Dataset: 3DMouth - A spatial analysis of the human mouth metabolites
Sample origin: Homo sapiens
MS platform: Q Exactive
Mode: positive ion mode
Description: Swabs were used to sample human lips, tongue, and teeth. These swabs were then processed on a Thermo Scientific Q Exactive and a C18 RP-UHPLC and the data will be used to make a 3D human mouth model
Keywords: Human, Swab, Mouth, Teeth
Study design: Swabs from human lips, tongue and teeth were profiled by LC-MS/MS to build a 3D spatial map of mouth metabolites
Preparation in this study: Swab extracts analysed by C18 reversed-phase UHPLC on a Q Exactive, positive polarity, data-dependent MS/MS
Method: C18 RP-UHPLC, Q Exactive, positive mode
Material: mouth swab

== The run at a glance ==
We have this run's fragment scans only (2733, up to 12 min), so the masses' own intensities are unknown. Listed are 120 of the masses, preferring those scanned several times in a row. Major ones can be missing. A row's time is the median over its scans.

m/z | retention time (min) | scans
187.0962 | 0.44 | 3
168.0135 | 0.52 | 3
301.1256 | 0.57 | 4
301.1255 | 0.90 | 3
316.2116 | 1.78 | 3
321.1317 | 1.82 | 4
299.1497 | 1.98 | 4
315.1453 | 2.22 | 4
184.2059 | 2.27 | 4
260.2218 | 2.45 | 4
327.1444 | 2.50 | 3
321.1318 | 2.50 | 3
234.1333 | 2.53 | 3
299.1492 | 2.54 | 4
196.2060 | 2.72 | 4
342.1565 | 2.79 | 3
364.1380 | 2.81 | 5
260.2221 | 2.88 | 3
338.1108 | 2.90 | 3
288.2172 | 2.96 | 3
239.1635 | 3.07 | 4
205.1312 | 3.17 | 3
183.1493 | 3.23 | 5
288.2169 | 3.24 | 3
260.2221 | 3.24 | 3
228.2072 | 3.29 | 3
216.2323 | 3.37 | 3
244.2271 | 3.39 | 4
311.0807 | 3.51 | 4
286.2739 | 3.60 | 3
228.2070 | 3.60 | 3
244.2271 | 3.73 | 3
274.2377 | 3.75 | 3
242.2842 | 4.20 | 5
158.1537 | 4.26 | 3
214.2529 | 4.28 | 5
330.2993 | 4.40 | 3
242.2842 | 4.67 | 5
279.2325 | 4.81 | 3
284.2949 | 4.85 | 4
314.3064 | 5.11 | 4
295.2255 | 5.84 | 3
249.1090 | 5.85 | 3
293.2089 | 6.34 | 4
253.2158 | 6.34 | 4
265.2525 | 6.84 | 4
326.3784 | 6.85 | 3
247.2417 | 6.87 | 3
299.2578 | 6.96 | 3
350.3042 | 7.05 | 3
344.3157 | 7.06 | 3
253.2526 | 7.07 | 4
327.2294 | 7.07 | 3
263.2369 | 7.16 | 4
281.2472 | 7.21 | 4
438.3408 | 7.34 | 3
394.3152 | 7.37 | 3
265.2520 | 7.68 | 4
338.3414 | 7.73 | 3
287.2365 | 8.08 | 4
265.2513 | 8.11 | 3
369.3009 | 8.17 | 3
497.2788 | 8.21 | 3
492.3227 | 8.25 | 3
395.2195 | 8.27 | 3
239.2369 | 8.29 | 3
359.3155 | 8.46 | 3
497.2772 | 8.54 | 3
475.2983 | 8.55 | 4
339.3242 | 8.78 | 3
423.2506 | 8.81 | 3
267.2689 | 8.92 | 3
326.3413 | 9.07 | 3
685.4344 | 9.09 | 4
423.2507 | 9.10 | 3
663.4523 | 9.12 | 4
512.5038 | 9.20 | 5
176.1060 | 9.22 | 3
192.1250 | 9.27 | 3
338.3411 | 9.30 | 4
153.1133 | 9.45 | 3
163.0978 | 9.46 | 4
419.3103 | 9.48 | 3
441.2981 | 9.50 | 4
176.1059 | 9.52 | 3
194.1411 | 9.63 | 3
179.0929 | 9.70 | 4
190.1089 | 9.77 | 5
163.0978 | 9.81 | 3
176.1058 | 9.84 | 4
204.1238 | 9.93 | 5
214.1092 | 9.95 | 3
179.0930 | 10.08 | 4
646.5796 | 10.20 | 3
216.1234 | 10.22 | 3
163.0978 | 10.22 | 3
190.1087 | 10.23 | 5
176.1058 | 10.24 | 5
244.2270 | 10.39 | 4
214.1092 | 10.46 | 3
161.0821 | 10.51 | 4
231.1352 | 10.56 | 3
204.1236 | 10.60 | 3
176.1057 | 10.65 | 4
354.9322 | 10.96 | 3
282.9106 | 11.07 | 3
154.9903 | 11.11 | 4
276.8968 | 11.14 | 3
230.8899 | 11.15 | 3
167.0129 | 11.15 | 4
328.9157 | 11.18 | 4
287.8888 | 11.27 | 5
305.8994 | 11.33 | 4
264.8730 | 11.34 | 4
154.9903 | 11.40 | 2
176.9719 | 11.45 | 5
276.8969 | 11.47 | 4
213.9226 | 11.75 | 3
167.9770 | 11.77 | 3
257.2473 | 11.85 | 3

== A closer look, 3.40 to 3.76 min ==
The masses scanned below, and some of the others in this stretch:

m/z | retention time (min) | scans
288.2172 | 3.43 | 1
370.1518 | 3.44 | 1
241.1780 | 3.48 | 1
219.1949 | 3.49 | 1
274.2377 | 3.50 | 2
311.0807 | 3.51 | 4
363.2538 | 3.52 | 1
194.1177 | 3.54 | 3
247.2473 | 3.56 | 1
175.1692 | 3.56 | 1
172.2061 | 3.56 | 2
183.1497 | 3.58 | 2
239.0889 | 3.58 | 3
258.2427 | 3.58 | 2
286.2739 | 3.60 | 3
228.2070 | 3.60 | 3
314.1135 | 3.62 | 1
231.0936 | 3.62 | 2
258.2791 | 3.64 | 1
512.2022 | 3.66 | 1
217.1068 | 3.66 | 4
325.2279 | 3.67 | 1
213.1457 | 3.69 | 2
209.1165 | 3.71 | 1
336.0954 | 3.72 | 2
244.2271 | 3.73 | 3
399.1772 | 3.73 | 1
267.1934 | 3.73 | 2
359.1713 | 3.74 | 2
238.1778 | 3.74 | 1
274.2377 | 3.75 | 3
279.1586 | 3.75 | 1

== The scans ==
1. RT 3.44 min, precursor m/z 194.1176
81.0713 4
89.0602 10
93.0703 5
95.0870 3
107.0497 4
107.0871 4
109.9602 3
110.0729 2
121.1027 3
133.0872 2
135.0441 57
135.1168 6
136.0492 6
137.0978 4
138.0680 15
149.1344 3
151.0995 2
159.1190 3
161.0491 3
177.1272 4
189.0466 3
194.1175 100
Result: The ion is C11H16NO2+.
Annotated peaks: 81.0713: C6H9+; 93.0703: C7H9+; 95.0870: C7H11+ (C4H5NO2 lost); 107.0497: C7H7O+ (C4H9NO lost); 107.0871: C8H11+ (C3H5NO2 lost); 121.1027: C9H13+ (C2H3NO2 lost); 135.0441: C8H7O2+ (C3H9N lost); 135.1168: C10H15+ (CHNO2 lost); 137.0978: C9H13O+ (C2H3NO lost); 194.1175: C11H16NO2+ precursor

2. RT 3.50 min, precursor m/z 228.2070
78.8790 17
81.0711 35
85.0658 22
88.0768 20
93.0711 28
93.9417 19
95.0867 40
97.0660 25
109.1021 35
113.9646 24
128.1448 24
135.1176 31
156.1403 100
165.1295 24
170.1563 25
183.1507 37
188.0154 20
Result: Ion formula probably C12H26N3O+. This spectrum alone may not be enough to confirm it.
Annotated peaks: 81.0711: C6H9+; 85.0658: C5H9O+; 88.0768: C4H10NO+; 93.0711: C7H9+; 95.0867: C7H11+; 97.0660: C6H9O+; 109.1021: C8H13+; 128.1448: C8H18N+; 135.1176: C10H15+; 156.1403: C9H18NO+ (C3H8N2 lost); 183.1507: C10H19N2O+ (C2H7N lost)

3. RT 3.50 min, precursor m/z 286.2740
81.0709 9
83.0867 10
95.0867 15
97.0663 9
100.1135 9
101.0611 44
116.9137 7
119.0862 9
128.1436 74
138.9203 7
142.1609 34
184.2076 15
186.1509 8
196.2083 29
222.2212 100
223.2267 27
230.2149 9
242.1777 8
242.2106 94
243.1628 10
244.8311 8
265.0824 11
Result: Ranked ion formulas (unconfirmed): C17H36NO2+, score 0.72. Top candidate: [M+H]+ of C17H35NO2. If C17H36NO2+: peaks explained: 242.2106 C14H28NO2+, 222.2212 C15H28N+, 196.2083 C13H26N+, 186.1509 C10H20NO2+, 184.2076 C12H26N+, 142.1609 C9H20N+, 128.1436 C8H18N+, 119.0862 C9H11+, 101.0611 C5H9O2+, 100.1135 C6H14N+, 97.0663 C6H9O+, 95.0867 C7H11+, 83.0867 C6H11+, 81.0709 C6H9+.

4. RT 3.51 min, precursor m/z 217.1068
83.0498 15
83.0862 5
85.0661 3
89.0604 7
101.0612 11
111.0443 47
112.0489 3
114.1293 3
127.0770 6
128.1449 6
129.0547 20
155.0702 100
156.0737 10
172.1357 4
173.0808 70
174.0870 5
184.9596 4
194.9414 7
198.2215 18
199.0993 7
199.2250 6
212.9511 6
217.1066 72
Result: The ion is C10H17O5+.
Annotated peaks: 83.0498: C5H7O+; 83.0862: C6H11+; 89.0604: C4H9O2+; 101.0612: C5H9O2+; 111.0443: C6H7O2+; 127.0770: C7H11O2+ (C3H6O3 lost); 129.0547: C6H9O3+ (C4H8O2 lost); 155.0702: C8H11O3+ (C2H6O2 lost); 173.0808: C8H13O4+ (C2H4O lost); 217.1066: C10H17O5+ precursor

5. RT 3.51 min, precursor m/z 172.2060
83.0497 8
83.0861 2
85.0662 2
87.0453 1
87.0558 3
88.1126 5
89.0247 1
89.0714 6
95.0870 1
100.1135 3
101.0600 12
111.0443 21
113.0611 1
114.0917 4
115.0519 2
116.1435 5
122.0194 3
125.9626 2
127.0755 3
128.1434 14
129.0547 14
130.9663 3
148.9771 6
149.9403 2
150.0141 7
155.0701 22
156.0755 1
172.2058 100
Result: Ion formula probably C11H26N+. This spectrum alone may not be enough to confirm it.

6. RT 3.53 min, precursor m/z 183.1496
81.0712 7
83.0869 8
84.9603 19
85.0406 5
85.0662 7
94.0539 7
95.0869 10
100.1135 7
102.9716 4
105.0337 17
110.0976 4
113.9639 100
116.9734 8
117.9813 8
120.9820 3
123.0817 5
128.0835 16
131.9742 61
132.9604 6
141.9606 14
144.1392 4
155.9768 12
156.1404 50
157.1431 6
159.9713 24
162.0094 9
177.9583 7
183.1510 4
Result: Ion formula probably C10H19N2O+. This spectrum alone may not be enough to confirm it. Some main peaks are unassigned, so the spectrum may be mixed.

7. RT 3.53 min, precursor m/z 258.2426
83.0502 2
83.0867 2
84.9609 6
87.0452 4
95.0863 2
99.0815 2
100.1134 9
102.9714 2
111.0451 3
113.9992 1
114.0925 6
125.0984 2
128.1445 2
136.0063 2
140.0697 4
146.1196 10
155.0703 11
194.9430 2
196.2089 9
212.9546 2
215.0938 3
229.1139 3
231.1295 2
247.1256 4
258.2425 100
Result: Likely formula C15H31NO2 ([M+H]+, ion C15H32NO2+).

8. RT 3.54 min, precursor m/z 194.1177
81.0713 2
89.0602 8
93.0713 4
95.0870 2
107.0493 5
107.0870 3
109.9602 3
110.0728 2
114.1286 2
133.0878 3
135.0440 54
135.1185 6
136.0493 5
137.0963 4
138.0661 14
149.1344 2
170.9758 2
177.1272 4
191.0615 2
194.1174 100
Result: The ion is C11H16NO2+.
Annotated peaks: 93.0713: C7H9+; 95.0870: C7H11+ (C4H5NO2 lost); 107.0493: C7H7O+ (C4H9NO lost); 107.0870: C8H11+ (C3H5NO2 lost); 135.0440: C8H7O2+ (C3H9N lost); 135.1185: C10H15+ (CHNO2 lost); 137.0963: C9H13O+ (C2H3NO lost); 194.1174: C11H16NO2+ precursor

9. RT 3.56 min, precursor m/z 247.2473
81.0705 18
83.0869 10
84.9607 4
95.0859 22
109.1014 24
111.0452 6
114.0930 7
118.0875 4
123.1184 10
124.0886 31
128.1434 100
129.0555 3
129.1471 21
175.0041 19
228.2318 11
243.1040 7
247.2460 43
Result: Fragments with one fitting formula: 128.1434 C8H18N+. Ranked ion formulas (unconfirmed): C12H31N4O+, score 0.10.

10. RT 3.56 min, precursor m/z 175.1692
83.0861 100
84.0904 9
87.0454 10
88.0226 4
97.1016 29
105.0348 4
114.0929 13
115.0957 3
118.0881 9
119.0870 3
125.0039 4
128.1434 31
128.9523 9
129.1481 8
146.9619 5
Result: Likely formula C10H22O2 ([M+H]+, ion C10H23O2+).
Possible structures for C10H22O2 [M+H]+ (probability): 3,7-dimethyloctane-1,7-diol, CC(CCO)CCCC(C)(C)O, p=0.38; 3-methylnonane-1,7-diol, CCC(O)CCCC(C)CCO, p=0.06; 8-methylnonane-1,8-diol, CC(C)(O)CCCCCCCO, p=0.03; not listed, p=0.53
Annotated peaks: 83.0861: C6H11+; 97.1016: C7H13+

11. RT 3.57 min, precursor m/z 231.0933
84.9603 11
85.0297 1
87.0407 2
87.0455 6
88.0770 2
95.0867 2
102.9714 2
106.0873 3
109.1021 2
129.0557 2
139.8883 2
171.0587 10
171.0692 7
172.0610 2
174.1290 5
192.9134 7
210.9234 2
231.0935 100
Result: Fragments with one fitting formula: 88.0770 C4H10NO+.

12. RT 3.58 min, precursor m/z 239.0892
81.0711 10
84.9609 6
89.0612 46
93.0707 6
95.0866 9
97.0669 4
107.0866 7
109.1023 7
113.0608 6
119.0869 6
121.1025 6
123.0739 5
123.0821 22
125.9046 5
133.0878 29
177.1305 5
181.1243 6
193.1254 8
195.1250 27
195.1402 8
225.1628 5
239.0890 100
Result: [M+Na]+ of C10H16O5; best candidate, uncertain: Lactone G (AA-DEG), O=C1CCCCC(=O)OCCOCCO1. Another ion of the same compound would help confirm this.
Annotated peaks: 81.0711: C6H9+; 89.0612: C4H9O2+; 93.0707: C7H9+; 95.0866: C7H11+; 107.0866: C8H11+; 109.1023: C8H13+; 113.0608: C6H9O2+; 119.0869: C9H11+; 121.1025: C9H13+; 123.0821: C8H11O+; 133.0878: C6H13O3+; 239.0890: C10H16NaO5+ precursor

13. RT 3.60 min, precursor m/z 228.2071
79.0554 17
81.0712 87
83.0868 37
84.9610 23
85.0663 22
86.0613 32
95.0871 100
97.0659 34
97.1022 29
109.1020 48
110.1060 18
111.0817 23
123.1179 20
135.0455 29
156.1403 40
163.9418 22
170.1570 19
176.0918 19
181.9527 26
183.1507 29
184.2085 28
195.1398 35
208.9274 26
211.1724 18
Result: Ion formula probably C12H26N3O+. This spectrum alone may not be enough to confirm it.
Annotated peaks: 79.0554: C6H7+; 81.0712: C6H9+; 83.0868: C6H11+; 85.0663: C5H9O+; 86.0613: C4H8NO+; 95.0871: C7H11+; 97.0659: C6H9O+; 97.1022: C7H13+; 109.1020: C8H13+; 111.0817: C7H11O+; 123.1179: C9H15+; 156.1403: C9H18NO+ (C3H8N2 lost); 183.1507: C10H19N2O+ (C2H7N lost)

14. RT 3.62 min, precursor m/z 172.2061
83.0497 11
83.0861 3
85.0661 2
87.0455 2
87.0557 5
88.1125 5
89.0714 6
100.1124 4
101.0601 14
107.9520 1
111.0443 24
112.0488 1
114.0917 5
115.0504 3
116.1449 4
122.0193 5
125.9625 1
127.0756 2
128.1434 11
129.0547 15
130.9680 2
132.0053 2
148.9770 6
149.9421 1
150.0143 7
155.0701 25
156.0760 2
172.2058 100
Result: Ion formula probably C11H26N+. This spectrum alone may not be enough to confirm it.

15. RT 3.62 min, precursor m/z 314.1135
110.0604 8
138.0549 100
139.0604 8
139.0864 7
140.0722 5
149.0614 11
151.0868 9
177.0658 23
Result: Ranked ion formulas (unconfirmed): C16H16N3O4+, score 0.88. Top candidate: [M+H]+ of C16H15N3O4. If C16H16N3O4+: fragment formulas: 177.0658 C9H9N2O2+, 151.0868 C8H11N2O+, 149.0614 C9H9O2+, 140.0722 C7H10NO2+, 139.0864 C7H11N2O+, 138.0549 C7H8NO2+, 110.0604 C6H8NO+.

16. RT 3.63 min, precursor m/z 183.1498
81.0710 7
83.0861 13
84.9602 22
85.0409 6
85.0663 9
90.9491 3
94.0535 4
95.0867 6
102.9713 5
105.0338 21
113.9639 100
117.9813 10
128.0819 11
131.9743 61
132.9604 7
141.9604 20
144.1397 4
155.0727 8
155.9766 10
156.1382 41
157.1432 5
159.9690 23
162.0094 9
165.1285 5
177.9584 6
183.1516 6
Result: Ion formula probably C10H19N2O+. This spectrum alone may not be enough to confirm it. Some main peaks are unassigned, so the spectrum may be mixed.

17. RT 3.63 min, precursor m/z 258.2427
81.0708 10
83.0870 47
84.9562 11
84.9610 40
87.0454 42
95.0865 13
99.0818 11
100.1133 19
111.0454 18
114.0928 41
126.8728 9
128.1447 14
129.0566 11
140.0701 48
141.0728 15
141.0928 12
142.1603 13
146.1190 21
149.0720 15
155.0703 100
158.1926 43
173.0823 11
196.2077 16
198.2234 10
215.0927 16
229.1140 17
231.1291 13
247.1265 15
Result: Neutral losses: C2H4O2 to 198.2234. Fragments with one fitting formula: 146.1190 C7H16NO2+, 142.1603 C9H20N+, 128.1447 C8H18N+, 114.0928 C6H12NO+, 100.1133 C6H14N+, 99.0818 C6H11O+, 87.0454 C4H7O2+, 83.0870 C6H11+.

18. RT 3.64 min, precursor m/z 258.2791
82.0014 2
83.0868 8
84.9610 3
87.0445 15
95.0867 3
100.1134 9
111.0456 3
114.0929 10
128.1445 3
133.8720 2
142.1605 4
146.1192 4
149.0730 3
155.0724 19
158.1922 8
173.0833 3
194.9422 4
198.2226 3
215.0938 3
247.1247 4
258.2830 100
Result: Fragments with one fitting formula: 158.1922 C10H24N+, 142.1605 C9H20N+, 128.1445 C8H18N+, 100.1134 C6H14N+.

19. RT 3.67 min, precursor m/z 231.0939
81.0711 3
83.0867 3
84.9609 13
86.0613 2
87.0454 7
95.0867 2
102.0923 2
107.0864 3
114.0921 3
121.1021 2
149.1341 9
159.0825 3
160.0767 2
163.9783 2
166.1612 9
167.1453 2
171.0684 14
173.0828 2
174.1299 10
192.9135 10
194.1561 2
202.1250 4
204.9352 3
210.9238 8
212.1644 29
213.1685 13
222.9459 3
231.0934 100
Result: Fragments with one fitting formula: 86.0613 C4H8NO+.

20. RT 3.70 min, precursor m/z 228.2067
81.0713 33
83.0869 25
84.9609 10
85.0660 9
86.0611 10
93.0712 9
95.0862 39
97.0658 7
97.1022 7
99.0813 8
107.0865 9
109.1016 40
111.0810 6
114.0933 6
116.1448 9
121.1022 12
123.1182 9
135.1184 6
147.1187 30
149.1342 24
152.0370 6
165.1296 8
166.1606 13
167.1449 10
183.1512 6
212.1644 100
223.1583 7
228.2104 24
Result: Fragments with one fitting formula: 166.1606 C11H20N+, 123.1182 C9H15+, 116.1448 C7H18N+, 109.1016 C8H13+, 97.1022 C7H13+, 95.0862 C7H11+, 86.0611 C4H8NO+, 85.0660 C5H9O+, 83.0869 C6H11+, 81.0713 C6H9+.

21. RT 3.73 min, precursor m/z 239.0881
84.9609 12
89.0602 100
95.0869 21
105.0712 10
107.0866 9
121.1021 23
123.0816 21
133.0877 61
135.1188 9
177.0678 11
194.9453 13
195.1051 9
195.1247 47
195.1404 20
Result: Fragments with one fitting formula: 135.1188 C10H15+, 107.0866 C8H11+, 105.0712 C8H9+, 95.0869 C7H11+, 89.0602 C4H9O2+. Commonly read as 89.0602 (polyethylene glycol unit), though other structures fit.

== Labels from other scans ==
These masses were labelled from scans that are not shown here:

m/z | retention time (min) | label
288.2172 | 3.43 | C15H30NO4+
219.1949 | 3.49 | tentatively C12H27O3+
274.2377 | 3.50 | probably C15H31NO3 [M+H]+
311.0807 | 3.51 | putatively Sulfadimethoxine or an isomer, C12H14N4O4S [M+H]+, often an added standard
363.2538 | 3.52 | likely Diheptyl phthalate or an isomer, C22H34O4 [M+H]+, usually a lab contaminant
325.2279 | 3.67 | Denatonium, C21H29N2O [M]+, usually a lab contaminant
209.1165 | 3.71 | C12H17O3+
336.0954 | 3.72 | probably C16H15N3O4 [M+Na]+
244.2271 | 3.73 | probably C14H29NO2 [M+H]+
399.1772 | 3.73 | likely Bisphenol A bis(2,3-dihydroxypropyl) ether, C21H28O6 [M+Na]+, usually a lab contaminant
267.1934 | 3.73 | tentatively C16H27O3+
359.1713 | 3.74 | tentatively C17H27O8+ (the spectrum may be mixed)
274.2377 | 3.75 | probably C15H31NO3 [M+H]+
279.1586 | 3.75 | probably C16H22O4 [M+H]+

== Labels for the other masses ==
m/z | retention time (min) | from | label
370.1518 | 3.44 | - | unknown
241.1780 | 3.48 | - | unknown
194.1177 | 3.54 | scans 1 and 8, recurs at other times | C11H16NO2+ (perhaps background, or a peak's tail)
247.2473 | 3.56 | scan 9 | unknown
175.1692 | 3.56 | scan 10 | probably C10H22O2 [M+H]+
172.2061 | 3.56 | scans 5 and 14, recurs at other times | tentatively C11H26N+ (perhaps background, or a peak's tail)
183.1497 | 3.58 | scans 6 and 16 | tentatively C10H19N2O+ (the spectrum may be mixed)
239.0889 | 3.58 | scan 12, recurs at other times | tentatively Lactone G (AA-DEG), C10H16O5 [M+Na]+, usually a lab contaminant (perhaps background, or a peak's tail)
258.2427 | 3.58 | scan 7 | probably C15H31NO2 [M+H]+
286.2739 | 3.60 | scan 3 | unknown
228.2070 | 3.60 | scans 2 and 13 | tentatively C12H26N3O+
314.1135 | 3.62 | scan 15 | unknown
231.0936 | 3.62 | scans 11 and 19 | unknown
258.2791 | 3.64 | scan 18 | unknown
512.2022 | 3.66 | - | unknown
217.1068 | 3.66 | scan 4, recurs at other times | C10H17O5+ (perhaps background, or a peak's tail)
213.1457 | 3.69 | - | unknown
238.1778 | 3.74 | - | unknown